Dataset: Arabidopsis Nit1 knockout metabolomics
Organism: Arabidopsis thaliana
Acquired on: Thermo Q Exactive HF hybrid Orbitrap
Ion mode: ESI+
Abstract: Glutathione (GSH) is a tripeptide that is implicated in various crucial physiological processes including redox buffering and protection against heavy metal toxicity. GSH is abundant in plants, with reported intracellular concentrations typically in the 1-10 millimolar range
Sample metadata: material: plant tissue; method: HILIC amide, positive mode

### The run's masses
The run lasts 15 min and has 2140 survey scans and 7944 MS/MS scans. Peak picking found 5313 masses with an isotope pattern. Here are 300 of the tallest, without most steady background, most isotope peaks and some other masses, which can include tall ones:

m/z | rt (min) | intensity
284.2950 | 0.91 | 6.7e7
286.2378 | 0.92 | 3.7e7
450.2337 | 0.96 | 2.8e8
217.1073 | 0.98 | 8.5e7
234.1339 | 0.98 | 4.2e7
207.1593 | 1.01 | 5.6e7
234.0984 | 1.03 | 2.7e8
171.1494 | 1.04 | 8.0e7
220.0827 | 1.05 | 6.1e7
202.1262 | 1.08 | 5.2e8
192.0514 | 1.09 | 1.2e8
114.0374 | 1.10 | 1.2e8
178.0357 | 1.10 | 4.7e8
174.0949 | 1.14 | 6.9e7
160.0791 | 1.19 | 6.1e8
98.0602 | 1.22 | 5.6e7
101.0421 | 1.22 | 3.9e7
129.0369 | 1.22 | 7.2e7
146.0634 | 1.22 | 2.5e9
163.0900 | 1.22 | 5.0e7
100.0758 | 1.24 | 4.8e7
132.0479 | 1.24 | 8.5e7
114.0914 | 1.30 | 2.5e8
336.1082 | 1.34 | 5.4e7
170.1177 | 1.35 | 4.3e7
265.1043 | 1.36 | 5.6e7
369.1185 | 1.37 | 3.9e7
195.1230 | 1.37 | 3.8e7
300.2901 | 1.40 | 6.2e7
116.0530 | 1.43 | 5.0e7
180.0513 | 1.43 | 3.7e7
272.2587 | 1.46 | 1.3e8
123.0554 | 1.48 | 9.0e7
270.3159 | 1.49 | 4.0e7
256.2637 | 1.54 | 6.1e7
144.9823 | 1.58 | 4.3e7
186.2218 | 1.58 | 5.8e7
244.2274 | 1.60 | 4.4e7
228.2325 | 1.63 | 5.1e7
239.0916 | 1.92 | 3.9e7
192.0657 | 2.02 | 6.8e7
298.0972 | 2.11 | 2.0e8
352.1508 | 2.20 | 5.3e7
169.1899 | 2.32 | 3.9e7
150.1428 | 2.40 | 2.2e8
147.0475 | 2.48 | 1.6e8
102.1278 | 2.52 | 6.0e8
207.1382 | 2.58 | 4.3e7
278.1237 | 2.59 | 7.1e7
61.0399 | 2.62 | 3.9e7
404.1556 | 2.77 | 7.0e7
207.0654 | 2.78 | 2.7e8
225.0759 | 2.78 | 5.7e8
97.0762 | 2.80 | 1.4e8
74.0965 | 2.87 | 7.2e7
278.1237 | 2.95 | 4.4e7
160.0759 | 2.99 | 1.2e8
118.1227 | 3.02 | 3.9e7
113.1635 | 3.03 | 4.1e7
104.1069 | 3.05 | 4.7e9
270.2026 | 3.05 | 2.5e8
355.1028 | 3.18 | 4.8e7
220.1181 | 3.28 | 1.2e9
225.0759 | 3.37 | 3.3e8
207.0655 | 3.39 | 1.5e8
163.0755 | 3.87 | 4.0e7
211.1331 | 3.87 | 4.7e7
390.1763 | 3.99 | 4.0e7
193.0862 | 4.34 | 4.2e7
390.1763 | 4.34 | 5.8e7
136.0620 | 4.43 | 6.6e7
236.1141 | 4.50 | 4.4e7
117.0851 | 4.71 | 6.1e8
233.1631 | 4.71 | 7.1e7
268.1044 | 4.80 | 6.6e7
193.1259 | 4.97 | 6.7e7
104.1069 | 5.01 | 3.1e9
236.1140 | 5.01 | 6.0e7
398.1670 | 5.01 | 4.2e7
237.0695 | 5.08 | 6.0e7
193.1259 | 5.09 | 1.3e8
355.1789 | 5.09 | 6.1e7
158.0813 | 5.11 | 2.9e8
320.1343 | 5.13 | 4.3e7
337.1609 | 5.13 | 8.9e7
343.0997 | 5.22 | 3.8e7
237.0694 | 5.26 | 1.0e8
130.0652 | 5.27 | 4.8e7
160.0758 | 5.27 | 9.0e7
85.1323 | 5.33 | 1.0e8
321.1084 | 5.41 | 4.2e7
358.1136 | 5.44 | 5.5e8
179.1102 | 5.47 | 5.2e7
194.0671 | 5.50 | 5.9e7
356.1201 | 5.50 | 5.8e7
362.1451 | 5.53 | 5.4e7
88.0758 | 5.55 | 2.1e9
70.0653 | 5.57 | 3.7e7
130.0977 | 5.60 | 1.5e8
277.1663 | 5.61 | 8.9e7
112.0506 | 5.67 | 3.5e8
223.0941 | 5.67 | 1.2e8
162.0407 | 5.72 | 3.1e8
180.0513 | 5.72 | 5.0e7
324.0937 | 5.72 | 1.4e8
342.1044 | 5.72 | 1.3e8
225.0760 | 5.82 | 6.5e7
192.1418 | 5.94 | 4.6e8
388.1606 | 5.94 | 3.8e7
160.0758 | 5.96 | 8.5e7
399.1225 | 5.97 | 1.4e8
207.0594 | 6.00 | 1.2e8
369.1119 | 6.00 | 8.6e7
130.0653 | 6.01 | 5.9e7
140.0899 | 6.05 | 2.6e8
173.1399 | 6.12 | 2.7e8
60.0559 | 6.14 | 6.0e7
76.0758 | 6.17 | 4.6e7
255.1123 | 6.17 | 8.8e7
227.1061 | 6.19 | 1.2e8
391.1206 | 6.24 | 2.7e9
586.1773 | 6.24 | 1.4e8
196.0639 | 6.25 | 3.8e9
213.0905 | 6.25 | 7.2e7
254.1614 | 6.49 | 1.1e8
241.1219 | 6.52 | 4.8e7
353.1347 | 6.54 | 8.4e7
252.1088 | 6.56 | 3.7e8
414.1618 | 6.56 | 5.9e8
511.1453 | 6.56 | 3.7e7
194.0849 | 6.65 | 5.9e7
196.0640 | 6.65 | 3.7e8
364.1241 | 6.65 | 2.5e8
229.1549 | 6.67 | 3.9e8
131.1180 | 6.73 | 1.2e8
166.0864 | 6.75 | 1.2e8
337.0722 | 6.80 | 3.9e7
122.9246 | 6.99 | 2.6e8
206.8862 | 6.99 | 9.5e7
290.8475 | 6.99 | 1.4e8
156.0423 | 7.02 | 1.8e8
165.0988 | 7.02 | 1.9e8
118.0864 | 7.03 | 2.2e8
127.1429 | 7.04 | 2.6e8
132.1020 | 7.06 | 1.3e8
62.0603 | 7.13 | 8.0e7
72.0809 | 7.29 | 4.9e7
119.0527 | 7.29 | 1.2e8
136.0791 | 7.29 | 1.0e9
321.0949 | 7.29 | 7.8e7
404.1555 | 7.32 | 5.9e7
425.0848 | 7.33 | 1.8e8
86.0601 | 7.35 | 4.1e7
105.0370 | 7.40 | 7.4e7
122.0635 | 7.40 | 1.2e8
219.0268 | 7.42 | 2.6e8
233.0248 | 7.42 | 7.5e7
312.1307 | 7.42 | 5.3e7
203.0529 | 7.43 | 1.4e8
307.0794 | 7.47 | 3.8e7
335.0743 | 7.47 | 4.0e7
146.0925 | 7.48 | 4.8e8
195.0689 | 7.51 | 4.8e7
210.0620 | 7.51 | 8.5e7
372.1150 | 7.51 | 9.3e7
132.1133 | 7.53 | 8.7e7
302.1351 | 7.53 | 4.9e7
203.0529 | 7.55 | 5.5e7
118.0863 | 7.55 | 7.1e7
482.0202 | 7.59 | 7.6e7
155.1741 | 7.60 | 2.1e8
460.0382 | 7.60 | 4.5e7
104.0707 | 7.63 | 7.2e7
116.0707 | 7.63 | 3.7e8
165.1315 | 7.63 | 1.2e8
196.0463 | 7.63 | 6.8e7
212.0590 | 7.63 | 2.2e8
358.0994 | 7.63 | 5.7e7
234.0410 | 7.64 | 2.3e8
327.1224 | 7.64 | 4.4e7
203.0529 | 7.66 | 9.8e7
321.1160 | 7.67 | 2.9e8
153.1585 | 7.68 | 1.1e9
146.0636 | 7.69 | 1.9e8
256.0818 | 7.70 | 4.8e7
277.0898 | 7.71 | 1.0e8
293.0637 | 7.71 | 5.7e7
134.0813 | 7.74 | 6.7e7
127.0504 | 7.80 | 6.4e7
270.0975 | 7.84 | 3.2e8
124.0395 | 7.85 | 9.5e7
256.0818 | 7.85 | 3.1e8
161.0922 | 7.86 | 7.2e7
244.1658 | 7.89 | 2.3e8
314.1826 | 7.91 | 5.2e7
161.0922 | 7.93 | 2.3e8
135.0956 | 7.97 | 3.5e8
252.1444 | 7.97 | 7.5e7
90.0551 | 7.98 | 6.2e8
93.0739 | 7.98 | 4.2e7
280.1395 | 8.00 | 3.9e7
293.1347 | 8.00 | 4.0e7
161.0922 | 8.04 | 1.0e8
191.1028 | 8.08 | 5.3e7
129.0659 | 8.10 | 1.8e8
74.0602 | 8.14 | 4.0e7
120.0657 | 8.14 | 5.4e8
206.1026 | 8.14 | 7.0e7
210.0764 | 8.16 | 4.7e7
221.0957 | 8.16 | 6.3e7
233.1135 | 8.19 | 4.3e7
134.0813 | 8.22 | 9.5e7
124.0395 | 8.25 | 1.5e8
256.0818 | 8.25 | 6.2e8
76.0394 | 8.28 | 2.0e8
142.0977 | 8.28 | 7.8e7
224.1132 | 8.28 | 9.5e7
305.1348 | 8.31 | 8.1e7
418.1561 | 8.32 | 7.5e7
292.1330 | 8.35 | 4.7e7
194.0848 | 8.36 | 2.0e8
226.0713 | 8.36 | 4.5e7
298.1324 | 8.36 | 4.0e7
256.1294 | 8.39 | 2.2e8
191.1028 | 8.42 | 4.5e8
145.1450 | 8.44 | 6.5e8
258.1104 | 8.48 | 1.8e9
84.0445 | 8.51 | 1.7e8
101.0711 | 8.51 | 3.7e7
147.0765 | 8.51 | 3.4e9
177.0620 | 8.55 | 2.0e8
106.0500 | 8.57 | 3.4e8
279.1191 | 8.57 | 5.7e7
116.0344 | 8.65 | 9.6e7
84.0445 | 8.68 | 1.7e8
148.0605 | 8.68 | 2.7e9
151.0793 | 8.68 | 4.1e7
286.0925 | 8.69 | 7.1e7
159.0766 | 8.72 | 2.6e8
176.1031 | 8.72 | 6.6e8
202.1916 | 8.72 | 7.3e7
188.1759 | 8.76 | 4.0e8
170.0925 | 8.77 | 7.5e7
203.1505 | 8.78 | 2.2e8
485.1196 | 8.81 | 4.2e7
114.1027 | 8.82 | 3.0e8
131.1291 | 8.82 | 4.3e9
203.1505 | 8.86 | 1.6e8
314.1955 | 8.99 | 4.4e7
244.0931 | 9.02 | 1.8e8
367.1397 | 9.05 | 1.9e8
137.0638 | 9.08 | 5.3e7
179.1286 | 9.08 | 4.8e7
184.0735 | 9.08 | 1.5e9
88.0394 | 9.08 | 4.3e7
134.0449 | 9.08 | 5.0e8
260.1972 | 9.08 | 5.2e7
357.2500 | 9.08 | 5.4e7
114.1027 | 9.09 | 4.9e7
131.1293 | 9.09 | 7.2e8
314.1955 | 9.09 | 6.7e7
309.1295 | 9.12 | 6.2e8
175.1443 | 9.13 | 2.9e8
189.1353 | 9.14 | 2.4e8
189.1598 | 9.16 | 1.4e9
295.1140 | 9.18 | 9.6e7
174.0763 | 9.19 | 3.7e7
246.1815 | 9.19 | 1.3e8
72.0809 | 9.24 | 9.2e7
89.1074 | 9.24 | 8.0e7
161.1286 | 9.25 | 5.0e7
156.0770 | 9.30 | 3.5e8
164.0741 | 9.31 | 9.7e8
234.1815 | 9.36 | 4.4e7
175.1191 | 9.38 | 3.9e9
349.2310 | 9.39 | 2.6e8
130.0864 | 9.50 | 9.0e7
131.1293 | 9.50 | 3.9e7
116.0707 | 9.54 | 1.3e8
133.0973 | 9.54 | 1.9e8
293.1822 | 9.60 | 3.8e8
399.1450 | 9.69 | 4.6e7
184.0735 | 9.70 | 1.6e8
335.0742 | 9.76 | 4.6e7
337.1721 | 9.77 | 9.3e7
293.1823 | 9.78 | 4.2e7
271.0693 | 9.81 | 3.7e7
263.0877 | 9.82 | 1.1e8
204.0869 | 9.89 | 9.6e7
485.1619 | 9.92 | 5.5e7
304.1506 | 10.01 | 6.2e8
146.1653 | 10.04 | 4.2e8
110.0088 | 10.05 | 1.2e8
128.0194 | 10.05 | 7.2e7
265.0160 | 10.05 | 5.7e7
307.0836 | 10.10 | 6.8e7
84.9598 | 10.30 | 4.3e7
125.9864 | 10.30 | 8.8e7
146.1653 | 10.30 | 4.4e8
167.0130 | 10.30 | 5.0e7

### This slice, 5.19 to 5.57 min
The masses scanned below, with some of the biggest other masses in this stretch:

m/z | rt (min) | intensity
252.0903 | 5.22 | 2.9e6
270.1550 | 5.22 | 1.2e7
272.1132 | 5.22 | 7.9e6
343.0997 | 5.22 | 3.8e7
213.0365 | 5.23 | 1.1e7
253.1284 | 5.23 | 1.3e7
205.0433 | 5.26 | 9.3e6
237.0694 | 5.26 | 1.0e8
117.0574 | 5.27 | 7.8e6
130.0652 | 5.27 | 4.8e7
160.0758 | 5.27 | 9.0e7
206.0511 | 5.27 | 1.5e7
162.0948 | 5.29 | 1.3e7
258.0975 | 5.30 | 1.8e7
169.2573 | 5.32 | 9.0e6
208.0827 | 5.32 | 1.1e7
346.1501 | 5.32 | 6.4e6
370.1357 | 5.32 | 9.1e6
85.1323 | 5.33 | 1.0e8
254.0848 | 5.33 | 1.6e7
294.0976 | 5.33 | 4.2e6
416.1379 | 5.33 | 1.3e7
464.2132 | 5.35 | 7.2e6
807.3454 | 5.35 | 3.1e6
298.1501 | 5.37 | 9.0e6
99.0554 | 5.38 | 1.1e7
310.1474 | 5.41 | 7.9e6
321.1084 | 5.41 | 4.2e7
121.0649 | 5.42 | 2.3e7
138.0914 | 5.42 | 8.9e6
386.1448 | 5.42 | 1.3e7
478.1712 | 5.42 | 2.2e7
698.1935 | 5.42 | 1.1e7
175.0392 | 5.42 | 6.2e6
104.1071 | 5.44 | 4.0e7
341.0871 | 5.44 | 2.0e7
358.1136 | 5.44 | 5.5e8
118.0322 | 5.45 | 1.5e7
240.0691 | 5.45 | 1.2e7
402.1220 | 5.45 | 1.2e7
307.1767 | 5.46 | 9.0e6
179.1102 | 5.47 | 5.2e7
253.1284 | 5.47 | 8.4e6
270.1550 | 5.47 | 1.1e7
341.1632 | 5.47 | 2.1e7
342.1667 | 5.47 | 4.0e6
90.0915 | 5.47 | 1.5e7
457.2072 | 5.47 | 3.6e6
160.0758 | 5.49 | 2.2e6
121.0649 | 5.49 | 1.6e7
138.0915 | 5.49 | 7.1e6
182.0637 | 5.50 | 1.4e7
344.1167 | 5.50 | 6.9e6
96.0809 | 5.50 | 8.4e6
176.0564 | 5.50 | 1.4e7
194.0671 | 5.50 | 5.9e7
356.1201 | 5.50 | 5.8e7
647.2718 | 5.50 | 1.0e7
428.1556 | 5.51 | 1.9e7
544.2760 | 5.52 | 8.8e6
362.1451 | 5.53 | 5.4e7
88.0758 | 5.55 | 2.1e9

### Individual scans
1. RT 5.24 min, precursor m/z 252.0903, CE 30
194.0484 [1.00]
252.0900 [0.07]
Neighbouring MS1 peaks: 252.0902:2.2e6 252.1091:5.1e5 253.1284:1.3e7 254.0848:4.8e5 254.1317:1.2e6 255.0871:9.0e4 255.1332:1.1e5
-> Tentative composition C9H18NO5S+.
Peak formulas, by exact mass: 252.0900 precursor | 194.0484 C6H12NO4S+ loss of C3H6O
Candidates for C9H17NO5S [M+H]+, with the chance of each: CC(=O)CC1COCCN1CCS(=O)(=O)O (in silico): 0.12 | other: 0.88

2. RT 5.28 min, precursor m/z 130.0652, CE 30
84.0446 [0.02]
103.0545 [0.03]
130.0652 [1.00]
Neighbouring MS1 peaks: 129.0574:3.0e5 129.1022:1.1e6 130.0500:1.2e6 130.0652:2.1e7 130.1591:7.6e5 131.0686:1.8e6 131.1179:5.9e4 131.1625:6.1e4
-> Tentative composition C9H8N+. Possibly formed in the source.
Peak formulas, by exact mass: 130.0652 precursor | 103.0545 C8H7+ loss of HCN

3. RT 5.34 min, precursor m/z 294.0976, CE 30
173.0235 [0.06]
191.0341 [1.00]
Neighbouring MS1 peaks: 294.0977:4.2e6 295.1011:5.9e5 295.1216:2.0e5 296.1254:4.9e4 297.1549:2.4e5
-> The ion is C14H16NO6+.
Peak formulas, by exact mass: 191.0341 C10H7O4+ loss of C4H9NO2

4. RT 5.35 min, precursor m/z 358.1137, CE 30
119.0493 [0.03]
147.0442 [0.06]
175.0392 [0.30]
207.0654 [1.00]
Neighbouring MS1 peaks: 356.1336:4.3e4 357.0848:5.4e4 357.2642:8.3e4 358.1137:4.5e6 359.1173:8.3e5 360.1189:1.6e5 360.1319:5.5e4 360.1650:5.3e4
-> Tentatively Sinapoyl malate, COc1cc(C=CC(=O)OC(CC(=O)O)C(=O)O)cc(OC)c1O (C15H16O9, [M+NH4]+).
Peak formulas, by exact mass: 207.0654 C11H11O4+ loss of C4H9NO5 | 175.0392 C10H7O3+ loss of C5H13NO6 | 147.0442 C9H7O2+
Candidates for C15H16O9 [M+NH4]+, with the chance of each: Sinapoyl malate, COc1cc(C=CC(=O)OC(CC(=O)O)C(=O)O)cc(OC)c1O: 0.55 | other: 0.45

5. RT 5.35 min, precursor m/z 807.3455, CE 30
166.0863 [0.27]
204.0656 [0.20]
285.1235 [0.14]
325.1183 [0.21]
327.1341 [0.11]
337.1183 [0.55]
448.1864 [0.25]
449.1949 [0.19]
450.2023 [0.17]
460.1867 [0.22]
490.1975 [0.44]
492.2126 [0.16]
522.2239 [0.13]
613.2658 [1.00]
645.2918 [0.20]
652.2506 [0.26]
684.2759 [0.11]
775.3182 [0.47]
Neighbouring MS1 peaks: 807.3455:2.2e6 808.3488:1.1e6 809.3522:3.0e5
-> Likely formula C41H50N4O13 ([M+H]+, ion C41H51N4O13+).
Peak formulas, by exact mass: 775.3182 C40H47N4O12+ loss of CH4O | 684.2759 C34H42N3O12+ loss of C7H9NO | 652.2506 C33H38N3O11+ loss of C8H13NO2 | 522.2239 C28H32N3O7+ | 492.2126 C27H30N3O6+ | 490.1975 C27H28N3O6+ | 460.1867 C26H26N3O5+ | 450.2023 C25H28N3O5+ | 449.1949 C25H27N3O5+• | 448.1864 C25H26N3O5+ | 337.1183 C19H17N2O4+ | 327.1341 C18H19N2O4+ | 325.1183 C18H17N2O4+ | 285.1235 C16H17N2O3+ | 204.0656 C11H10NO3+ | 166.0863 C9H12NO2+
Candidates for C41H50N4O13 [M+H]+, with the chance of each: C=CC1=C(C)C(Cc2[nH]c(C3c4[nH]c(Cc5[nH]c(C=O)c(C)c5CCOC5OC(CO)C(O)C(O)C5O)c(C)c4C(=O)C3C(=O)OC)c(CCC(=O)O)c2C)NC1=O: 0.48 | other: 0.52

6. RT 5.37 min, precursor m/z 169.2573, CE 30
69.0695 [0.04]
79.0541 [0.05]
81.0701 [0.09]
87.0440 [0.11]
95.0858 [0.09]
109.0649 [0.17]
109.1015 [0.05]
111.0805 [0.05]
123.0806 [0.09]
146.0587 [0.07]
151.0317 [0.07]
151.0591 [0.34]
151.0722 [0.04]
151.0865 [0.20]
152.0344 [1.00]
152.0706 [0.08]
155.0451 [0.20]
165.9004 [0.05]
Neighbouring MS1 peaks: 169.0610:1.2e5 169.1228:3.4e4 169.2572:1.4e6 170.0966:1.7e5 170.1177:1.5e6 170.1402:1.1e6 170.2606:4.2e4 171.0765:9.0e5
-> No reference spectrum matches. Formula: undetermined.

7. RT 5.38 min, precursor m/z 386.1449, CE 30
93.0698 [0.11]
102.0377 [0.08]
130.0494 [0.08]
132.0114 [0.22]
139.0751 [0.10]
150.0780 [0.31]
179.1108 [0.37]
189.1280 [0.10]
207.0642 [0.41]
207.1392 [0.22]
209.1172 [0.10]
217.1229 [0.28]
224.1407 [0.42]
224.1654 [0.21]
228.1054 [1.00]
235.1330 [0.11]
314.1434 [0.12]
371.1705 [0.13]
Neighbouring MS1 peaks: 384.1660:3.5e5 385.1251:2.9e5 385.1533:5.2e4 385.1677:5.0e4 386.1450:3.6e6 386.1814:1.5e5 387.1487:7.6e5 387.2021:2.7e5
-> Tentative composition C17H24NO9+. A better scan would help confirm this.

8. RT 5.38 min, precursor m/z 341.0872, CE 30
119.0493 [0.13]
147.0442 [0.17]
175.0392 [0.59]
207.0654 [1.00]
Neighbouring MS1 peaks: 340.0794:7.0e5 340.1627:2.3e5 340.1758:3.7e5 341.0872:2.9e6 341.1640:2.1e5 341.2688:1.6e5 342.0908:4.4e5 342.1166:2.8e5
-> Elutes with scan 4, and the two masses fit one molecule, C15H16O9, as [M+NH4]+ there and [M+H]+ here. Neutral formula C15H16O9 ([M+H]+); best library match Sinapoyl malate, SMILES COc1cc(C=CC(=O)OC(CC(=O)O)C(=O)O)cc(OC)c1O.
Peak formulas, by exact mass: 207.0654 C11H11O4+ loss of C4H6O5 | 175.0392 C10H7O3+ loss of C5H10O6 | 147.0442 C9H7O2+ coumaroyl acylium | 119.0493 C8H7O+

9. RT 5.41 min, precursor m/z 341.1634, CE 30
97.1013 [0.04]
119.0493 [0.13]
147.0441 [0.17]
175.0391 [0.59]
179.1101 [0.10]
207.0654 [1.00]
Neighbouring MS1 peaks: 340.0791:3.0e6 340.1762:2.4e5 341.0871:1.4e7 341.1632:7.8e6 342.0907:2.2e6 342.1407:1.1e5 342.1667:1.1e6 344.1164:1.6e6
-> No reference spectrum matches. Tentative formulas, best first: C16H26N2O4P+ 0.10. The spectrum may be mixed.

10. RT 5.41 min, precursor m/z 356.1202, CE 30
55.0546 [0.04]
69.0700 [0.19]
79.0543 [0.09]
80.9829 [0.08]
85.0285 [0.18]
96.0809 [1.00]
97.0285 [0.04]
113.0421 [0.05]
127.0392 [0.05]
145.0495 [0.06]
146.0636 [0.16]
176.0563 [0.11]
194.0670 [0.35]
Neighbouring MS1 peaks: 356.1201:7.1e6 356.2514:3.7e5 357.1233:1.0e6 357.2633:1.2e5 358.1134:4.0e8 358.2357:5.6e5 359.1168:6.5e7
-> Likely 5-Methylthiopentyldesulfoglucosinolate, CSCCCCCC(=NO)SC1OC(CO)C(O)C(O)C1O (C13H25NO6S2, [M+H]+).
Peak formulas, by exact mass: 194.0670 C7H16NOS2+ loss of C6H10O5 | 176.0563 C7H14NS2+ loss of C6H12O6 | 146.0636 C6H12NOS+ | 145.0495 C6H9O4+ | 127.0392 C6H7O3+ | 113.0421 C6H9S+ | 96.0809 C6H10N+ | 85.0285 C4H5O2+ | 79.0543 C6H7+ | 69.0700 C5H9+
Candidates for C13H25NO6S2 [M+H]+, with the chance of each: 5-Methylthiopentyldesulfoglucosinolate, CSCCCCCC(=NO)SC1OC(CO)C(O)C(O)C1O: 0.70 | C[S+]([O-])CCCCCC(=N)SC1OC(CO)C(O)C(O)C1O: 0.04 | other: 0.26

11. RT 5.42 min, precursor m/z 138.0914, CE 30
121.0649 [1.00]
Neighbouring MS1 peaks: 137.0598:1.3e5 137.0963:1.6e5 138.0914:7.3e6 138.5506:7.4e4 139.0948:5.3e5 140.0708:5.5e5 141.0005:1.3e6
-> The ion is C8H12NO+.
Peak formulas, by exact mass: 121.0649 C8H9O+ loss of NH3

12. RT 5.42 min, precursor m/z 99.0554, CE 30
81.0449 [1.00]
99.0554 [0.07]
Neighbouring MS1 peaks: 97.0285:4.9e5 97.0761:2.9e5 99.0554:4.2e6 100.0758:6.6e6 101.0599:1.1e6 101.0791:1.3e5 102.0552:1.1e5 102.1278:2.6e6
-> Likely 1H-imidazol-5-ylmethanol, OCc1cnc[nH]1 (C4H6N2O, [M+H]+).
Peak formulas, by exact mass: 99.0554 precursor | 81.0449 C4H5N2+ loss of H2O
Candidates for C4H6N2O [M+H]+, with the chance of each: 1H-imidazol-5-ylmethanol, OCc1cnc[nH]1: 0.75 | 2H-imidazol-2-ylmethanol, OCC1N=CC=N1: 0.05 | 4H-pyrazol-3-ylmethanol, OCC1=NN=CC1: 0.05 | other: 0.15

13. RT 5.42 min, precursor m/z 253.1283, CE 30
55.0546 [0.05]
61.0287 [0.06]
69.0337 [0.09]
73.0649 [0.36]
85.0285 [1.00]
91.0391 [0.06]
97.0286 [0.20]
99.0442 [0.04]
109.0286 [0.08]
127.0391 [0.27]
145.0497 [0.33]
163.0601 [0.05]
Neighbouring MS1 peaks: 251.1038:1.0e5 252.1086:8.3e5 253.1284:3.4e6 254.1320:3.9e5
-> Likely formula C10H20O7 ([M+H]+, ion C10H21O7+).
Peak formulas, by exact mass: 163.0601 C6H11O5+ loss of C4H10O2 | 127.0391 C6H7O3+ | 109.0286 C6H5O2+ | 99.0442 C5H7O2+ | 97.0286 C5H5O2+ | 91.0391 C3H7O3+ loss of C7H14O4 | 85.0285 C4H5O2+ | 73.0649 C4H9O+ loss of C6H12O6 | 69.0337 C4H5O+ | 61.0287 C2H5O2+ loss of C8H16O5 | 55.0546 C4H7+ loss of C6H14O7

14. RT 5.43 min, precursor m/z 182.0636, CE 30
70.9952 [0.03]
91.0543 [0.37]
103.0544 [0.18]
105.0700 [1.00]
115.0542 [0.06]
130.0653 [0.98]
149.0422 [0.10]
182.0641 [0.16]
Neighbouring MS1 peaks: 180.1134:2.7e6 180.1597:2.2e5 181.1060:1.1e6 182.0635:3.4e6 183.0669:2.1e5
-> The ion is C9H12NOS+.
Peak formulas, by exact mass: 182.0641 precursor | 130.0653 C9H8N+ | 115.0542 C9H7+ | 105.0700 C8H9+ loss of CH3NOS | 103.0544 C8H7+ loss of CH5NOS | 91.0543 C7H7+ loss of C2H5NOS

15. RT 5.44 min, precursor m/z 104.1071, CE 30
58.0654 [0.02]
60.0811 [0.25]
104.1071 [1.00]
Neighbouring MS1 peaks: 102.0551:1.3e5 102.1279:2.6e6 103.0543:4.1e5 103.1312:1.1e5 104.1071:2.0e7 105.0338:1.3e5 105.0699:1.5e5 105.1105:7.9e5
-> [M]+ of C5H14NO: Choline, C[N+](C)(C)CCO.
Peak formulas, by exact mass: 104.1071 precursor | 60.0811 C3H10N+ protonated trimethylamine | 58.0654 C3H8N+ dimethyliminium
Candidates for C5H14NO [M]+, with the chance of each: Choline, C[N+](C)(C)CCO: 0.93 | other: 0.07

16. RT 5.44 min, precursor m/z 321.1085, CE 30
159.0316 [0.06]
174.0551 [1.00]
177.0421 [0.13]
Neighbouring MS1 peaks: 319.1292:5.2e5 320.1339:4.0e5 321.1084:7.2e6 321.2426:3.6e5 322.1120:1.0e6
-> Likely formula C15H16N2O6 ([M+H]+, ion C15H17N2O6+). Class: Carboxylic acids and derivatives.
Peak formulas, by exact mass: 177.0421 C9H7NO3+• | 174.0551 C10H8NO2+ loss of C5H9NO4
Candidates for C15H16N2O6 [M+H]+, with the chance of each: COn1cc(C(=O)NC(CCC(=O)O)C(=O)O)c2ccccc21 (in silico): 0.20 | COc1cccc2[nH]cc(C(=O)NC(CCC(=O)O)C(=O)O)c12 (in silico): 0.03 | other: 0.77

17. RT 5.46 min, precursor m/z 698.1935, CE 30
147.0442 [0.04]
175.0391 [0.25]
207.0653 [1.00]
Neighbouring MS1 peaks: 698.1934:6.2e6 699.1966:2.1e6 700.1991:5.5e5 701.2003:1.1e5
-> Elutes with scan 8, and the two masses fit one molecule, C15H16O9, as [M+H]+ there and [2M+NH4]+ here. The ion is then C30H36NO18+.
Peak formulas, by exact mass: 207.0653 C11H11O4+ | 175.0391 C10H7O3+

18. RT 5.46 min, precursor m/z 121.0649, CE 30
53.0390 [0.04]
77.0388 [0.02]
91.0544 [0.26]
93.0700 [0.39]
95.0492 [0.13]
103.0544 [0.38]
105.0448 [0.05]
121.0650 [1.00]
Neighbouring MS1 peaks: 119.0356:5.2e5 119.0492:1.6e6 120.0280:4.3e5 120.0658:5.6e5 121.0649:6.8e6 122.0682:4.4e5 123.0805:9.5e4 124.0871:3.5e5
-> The ion is C8H9O+.
Peak formulas, by exact mass: 121.0650 precursor | 103.0544 C8H7+ loss of H2O | 95.0492 C6H7O+ loss of C2H2 | 93.0700 C7H9+ loss of CO | 91.0544 C7H7+ loss of CH2O | 77.0388 C6H5+ loss of C2H4O | 53.0390 C4H5+ loss of C4H4O

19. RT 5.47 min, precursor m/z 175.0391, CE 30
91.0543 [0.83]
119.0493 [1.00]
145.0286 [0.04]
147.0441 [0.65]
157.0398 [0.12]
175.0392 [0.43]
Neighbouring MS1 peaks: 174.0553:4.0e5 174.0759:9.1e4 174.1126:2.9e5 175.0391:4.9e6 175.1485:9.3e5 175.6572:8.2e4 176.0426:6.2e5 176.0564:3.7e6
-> Appears at about the same time as scan 8, whose fragments include this mass, so it may be a piece formed before the scan. Going by this scan only: The ion is C10H7O3+. Possibly formed in the source.
Peak formulas, by exact mass: 175.0392 precursor | 147.0441 C9H7O2+ loss of CO | 145.0286 C9H5O2+ loss of CH2O | 119.0493 C8H7O+ loss of C2O2 | 91.0543 C7H7+ loss of C3O3

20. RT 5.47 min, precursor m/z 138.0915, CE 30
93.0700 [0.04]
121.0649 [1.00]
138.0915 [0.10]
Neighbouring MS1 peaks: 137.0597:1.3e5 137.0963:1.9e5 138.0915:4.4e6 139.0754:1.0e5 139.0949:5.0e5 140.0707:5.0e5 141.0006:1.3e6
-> The ion is C8H12NO+.
Peak formulas, by exact mass: 138.0915 precursor | 121.0649 C8H9O+ loss of NH3

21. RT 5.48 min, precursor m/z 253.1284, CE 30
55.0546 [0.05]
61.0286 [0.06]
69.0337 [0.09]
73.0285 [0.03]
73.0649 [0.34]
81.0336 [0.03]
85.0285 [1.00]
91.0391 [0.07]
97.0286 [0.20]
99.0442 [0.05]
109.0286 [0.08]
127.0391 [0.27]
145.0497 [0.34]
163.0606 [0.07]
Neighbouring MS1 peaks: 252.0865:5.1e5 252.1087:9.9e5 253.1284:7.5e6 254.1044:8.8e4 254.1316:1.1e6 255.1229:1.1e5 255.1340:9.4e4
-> Likely formula C10H20O7 ([M+H]+, ion C10H21O7+).
Peak formulas, by exact mass: 163.0606 C6H11O5+ loss of C4H10O2 | 127.0391 C6H7O3+ | 109.0286 C6H5O2+ | 99.0442 C5H7O2+ | 97.0286 C5H5O2+ | 91.0391 C3H7O3+ loss of C7H14O4 | 85.0285 C4H5O2+ | 73.0649 C4H9O+ loss of C6H12O6 | 69.0337 C4H5O+ | 61.0286 C2H5O2+ loss of C8H16O5 | 55.0546 C4H7+ loss of C6H14O7

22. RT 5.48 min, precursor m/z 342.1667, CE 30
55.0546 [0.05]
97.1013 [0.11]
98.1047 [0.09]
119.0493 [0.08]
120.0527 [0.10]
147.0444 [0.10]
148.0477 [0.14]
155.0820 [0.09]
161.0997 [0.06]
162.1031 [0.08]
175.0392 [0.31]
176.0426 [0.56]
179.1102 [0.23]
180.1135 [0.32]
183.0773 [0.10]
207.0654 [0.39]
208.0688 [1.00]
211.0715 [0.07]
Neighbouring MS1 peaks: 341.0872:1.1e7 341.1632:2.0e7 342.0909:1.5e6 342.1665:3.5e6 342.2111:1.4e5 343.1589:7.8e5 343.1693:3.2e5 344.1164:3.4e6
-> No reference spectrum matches. Tentative formulas, best first: C15H24N3O6+ 0.56. The first would be C15H23N3O6 as [M+H]+. Under C15H24N3O6+: fragment formulas: 211.0715 C9H11N2O4+, 207.0654 C11H11O4+, 183.0773 C8H11N2O3+, 180.1135 C9H14N3O+, 175.0392 C10H7O3+, 162.1031 C9H12N3+, 155.0820 C7H11N2O2+, 147.0444 C9H7O2+, 119.0493 C8H7O+, 97.1013 C7H13+, 55.0546 C4H7+. Neutral losses: C6H10O5 to 180.1135.

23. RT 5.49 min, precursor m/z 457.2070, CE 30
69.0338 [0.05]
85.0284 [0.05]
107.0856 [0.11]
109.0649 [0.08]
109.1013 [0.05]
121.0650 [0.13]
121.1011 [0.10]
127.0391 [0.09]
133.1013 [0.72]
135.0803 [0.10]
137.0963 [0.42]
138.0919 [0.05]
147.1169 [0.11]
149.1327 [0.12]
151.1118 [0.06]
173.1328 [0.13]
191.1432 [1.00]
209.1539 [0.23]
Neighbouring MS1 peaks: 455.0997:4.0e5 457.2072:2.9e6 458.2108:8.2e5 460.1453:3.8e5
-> Likely formula C22H32O10 ([M+H]+, ion C22H33O10+).
Peak formulas, by exact mass: 209.1539 C13H21O2+ | 191.1432 C13H19O+ | 173.1328 C13H17+ | 151.1118 C10H15O+ | 149.1327 C11H17+ | 147.1169 C11H15+ | 137.0963 C9H13O+ | 135.0803 C9H11O+ | 133.1013 C10H13+ | 127.0391 C6H7O3+ | 121.1011 C9H13+ | 121.0650 C8H9O+ | 109.1013 C8H13+ | 109.0649 C7H9O+ | 107.0856 C8H11+ | 85.0284 C4H5O2+ | 69.0338 C4H5O+
Candidates for C22H32O10 [M+H]+, with the chance of each: CC1=CC(=O)CC(C)(C)C1C=CC(C)OC1OC(COC(=O)CC(=O)O)C(O)C(O)C1O (in silico): 0.19 | other: 0.81

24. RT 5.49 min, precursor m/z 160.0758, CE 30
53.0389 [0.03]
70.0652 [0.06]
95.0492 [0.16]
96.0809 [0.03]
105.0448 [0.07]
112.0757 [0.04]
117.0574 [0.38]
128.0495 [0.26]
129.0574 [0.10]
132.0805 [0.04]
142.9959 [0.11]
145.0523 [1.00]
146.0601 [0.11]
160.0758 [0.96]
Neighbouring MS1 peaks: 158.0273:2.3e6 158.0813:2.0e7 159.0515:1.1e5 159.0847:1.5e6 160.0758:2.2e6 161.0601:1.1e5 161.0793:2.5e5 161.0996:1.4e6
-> The ion is C10H10NO+.
Peak formulas, by exact mass: 160.0758 precursor | 146.0601 C9H8NO+ loss of CH2 | 145.0523 C9H7NO+• | 129.0574 C9H7N+• | 128.0495 C9H6N+ loss of CH4O | 117.0574 C8H7N+• | 95.0492 C6H7O+ loss of C4H3N

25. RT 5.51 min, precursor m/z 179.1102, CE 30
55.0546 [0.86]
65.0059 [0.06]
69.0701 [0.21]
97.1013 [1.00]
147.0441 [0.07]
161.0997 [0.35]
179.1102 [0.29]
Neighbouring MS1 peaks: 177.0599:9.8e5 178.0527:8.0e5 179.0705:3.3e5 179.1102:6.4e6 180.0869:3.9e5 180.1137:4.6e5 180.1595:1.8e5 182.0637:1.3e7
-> The ion is C8H19O2S+.
Peak formulas, by exact mass: 179.1102 precursor | 161.0997 C8H17OS+ loss of H2O | 97.1013 C7H13+ | 69.0701 C5H9+ | 65.0059 CH5OS+ loss of C7H14O | 55.0546 C4H7+

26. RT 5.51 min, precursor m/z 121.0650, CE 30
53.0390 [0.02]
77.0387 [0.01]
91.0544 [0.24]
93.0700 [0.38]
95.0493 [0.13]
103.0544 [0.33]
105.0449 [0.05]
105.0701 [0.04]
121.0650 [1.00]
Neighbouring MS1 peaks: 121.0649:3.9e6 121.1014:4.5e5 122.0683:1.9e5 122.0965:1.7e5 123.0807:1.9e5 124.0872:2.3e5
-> The ion is C8H9O+.
Peak formulas, by exact mass: 121.0650 precursor | 103.0544 C8H7+ loss of H2O | 95.0493 C6H7O+ loss of C2H2 | 93.0700 C7H9+ loss of CO | 91.0544 C7H7+ loss of CH2O | 53.0390 C4H5+ loss of C4H4O

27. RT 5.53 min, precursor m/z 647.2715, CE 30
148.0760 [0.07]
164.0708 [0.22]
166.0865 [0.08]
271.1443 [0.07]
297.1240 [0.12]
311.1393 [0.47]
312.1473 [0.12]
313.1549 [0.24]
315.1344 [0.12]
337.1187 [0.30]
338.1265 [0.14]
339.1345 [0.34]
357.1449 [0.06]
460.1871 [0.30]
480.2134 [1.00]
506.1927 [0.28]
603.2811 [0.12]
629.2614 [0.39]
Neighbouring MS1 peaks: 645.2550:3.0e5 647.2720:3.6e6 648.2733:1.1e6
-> Likely formula C34H38N4O9 ([M+H]+, ion C34H39N4O9+).
Peak formulas, by exact mass: 629.2614 C34H37N4O8+ loss of H2O | 603.2811 C33H39N4O7+ loss of CO2 | 506.1927 C27H28N3O7+ loss of C7H11NO2 | 480.2134 C26H30N3O6+ loss of C8H9NO3 | 460.1871 C26H26N3O5+ loss of C8H13NO4 | 357.1449 C19H21N2O5+ | 339.1345 C19H19N2O4+ | 338.1265 C19H18N2O4+• | 337.1187 C19H17N2O4+ | 315.1344 C17H19N2O4+ | 313.1549 C18H21N2O3+ | 312.1473 C18H20N2O3+• | 311.1393 C18H19N2O3+ | 297.1240 C17H17N2O3+ | 271.1443 C16H19N2O2+ | 166.0865 C9H12NO2+ | 164.0708 C9H10NO2+ | 148.0760 C9H10NO+

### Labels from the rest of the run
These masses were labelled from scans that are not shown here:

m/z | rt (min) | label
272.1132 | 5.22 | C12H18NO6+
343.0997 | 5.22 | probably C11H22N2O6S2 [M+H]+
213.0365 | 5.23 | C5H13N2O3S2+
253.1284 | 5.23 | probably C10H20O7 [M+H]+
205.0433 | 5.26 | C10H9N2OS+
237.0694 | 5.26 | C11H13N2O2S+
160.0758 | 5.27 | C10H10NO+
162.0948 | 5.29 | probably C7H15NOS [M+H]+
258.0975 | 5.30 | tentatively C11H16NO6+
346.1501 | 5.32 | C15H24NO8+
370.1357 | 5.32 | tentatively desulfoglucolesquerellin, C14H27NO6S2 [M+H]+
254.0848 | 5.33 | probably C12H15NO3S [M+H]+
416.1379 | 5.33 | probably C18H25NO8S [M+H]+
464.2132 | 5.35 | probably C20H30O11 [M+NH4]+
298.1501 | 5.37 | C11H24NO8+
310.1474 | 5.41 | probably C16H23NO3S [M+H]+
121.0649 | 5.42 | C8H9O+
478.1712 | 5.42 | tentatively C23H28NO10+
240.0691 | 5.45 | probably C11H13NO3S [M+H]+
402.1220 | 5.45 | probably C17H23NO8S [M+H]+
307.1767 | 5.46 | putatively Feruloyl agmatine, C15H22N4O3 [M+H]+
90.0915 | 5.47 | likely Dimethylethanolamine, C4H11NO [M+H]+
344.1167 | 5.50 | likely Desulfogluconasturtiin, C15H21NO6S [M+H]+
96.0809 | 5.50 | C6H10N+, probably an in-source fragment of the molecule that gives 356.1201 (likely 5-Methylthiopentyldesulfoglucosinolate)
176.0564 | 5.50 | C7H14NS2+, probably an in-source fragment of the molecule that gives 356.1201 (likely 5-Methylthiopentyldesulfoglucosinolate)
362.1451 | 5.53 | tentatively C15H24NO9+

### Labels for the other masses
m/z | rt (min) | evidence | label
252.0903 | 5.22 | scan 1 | tentatively C9H18NO5S+
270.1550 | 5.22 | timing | probably [M+NH4]+ of the molecule that gives 253.1284 (C10H20O7)
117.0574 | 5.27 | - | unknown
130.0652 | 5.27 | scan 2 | tentatively C9H8N+
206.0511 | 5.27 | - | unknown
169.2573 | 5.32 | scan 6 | unknown
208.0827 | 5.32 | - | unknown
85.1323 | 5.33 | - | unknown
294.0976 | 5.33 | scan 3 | C14H16NO6+
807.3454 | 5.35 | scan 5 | probably C41H50N4O13 [M+H]+
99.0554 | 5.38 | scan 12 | likely 1H-imidazol-5-ylmethanol, C4H6N2O [M+H]+
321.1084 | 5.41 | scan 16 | probably C15H16N2O6 [M+H]+
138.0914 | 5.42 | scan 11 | C8H12NO+
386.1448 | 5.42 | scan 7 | tentatively C17H24NO9+
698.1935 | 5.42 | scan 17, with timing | probably [2M+NH4]+ of the molecule that gives 341.0871 (putatively Sinapoyl malate)
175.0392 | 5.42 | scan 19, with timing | C10H7O3+, probably an in-source fragment of the molecule that gives 341.0871 (putatively Sinapoyl malate)
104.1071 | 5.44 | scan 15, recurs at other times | Choline, C5H14NO [M]+ (perhaps background, or a peak's tail)
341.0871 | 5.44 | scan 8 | putatively Sinapoyl malate, C15H16O9 [M+H]+
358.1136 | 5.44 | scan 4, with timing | probably [M+NH4]+ of the molecule that gives 341.0871 (putatively Sinapoyl malate)
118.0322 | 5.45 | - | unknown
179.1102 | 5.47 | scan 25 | C8H19O2S+
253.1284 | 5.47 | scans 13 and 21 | probably C10H20O7 [M+H]+
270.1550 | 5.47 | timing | probably [M+NH4]+ of the molecule that gives 253.1284 (C10H20O7)
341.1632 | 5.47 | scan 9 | unknown
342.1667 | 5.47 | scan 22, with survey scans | probably an isotope peak of 341.1632
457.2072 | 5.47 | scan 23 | probably C22H32O10 [M+H]+
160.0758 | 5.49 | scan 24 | C10H10NO+
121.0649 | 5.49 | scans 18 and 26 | C8H9O+
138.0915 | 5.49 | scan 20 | C8H12NO+
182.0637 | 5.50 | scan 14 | C9H12NOS+
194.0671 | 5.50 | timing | probably an in-source fragment of the molecule that gives 356.1201 (likely 5-Methylthiopentyldesulfoglucosinolate)
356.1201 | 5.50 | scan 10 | likely 5-Methylthiopentyldesulfoglucosinolate, C13H25NO6S2 [M+H]+
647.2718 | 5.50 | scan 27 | probably C34H38N4O9 [M+H]+
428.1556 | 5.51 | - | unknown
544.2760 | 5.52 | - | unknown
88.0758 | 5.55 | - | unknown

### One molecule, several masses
- At 5.23 min, 2 masses probably come from one molecule, C10H20O7: 253.1284 [M+H]+ and 270.1550 [M+NH4]+.
- At 5.44 min, 4 masses probably come from one molecule, putatively Sinapoyl malate (C15H16O9): 341.0871 [M+H]+, 358.1136 [M+NH4]+, 698.1935 [2M+NH4]+ and 175.0392 fragment.
- At 5.47 min, 2 masses probably come from one molecule, C10H20O7: 253.1284 [M+H]+ and 270.1550 [M+NH4]+.
- At 5.50 min, 4 masses probably come from one molecule, likely 5-Methylthiopentyldesulfoglucosinolate (C13H25NO6S2): 356.1201 [M+H]+, 96.0809 fragment, 176.0564 fragment and 194.0671 fragment.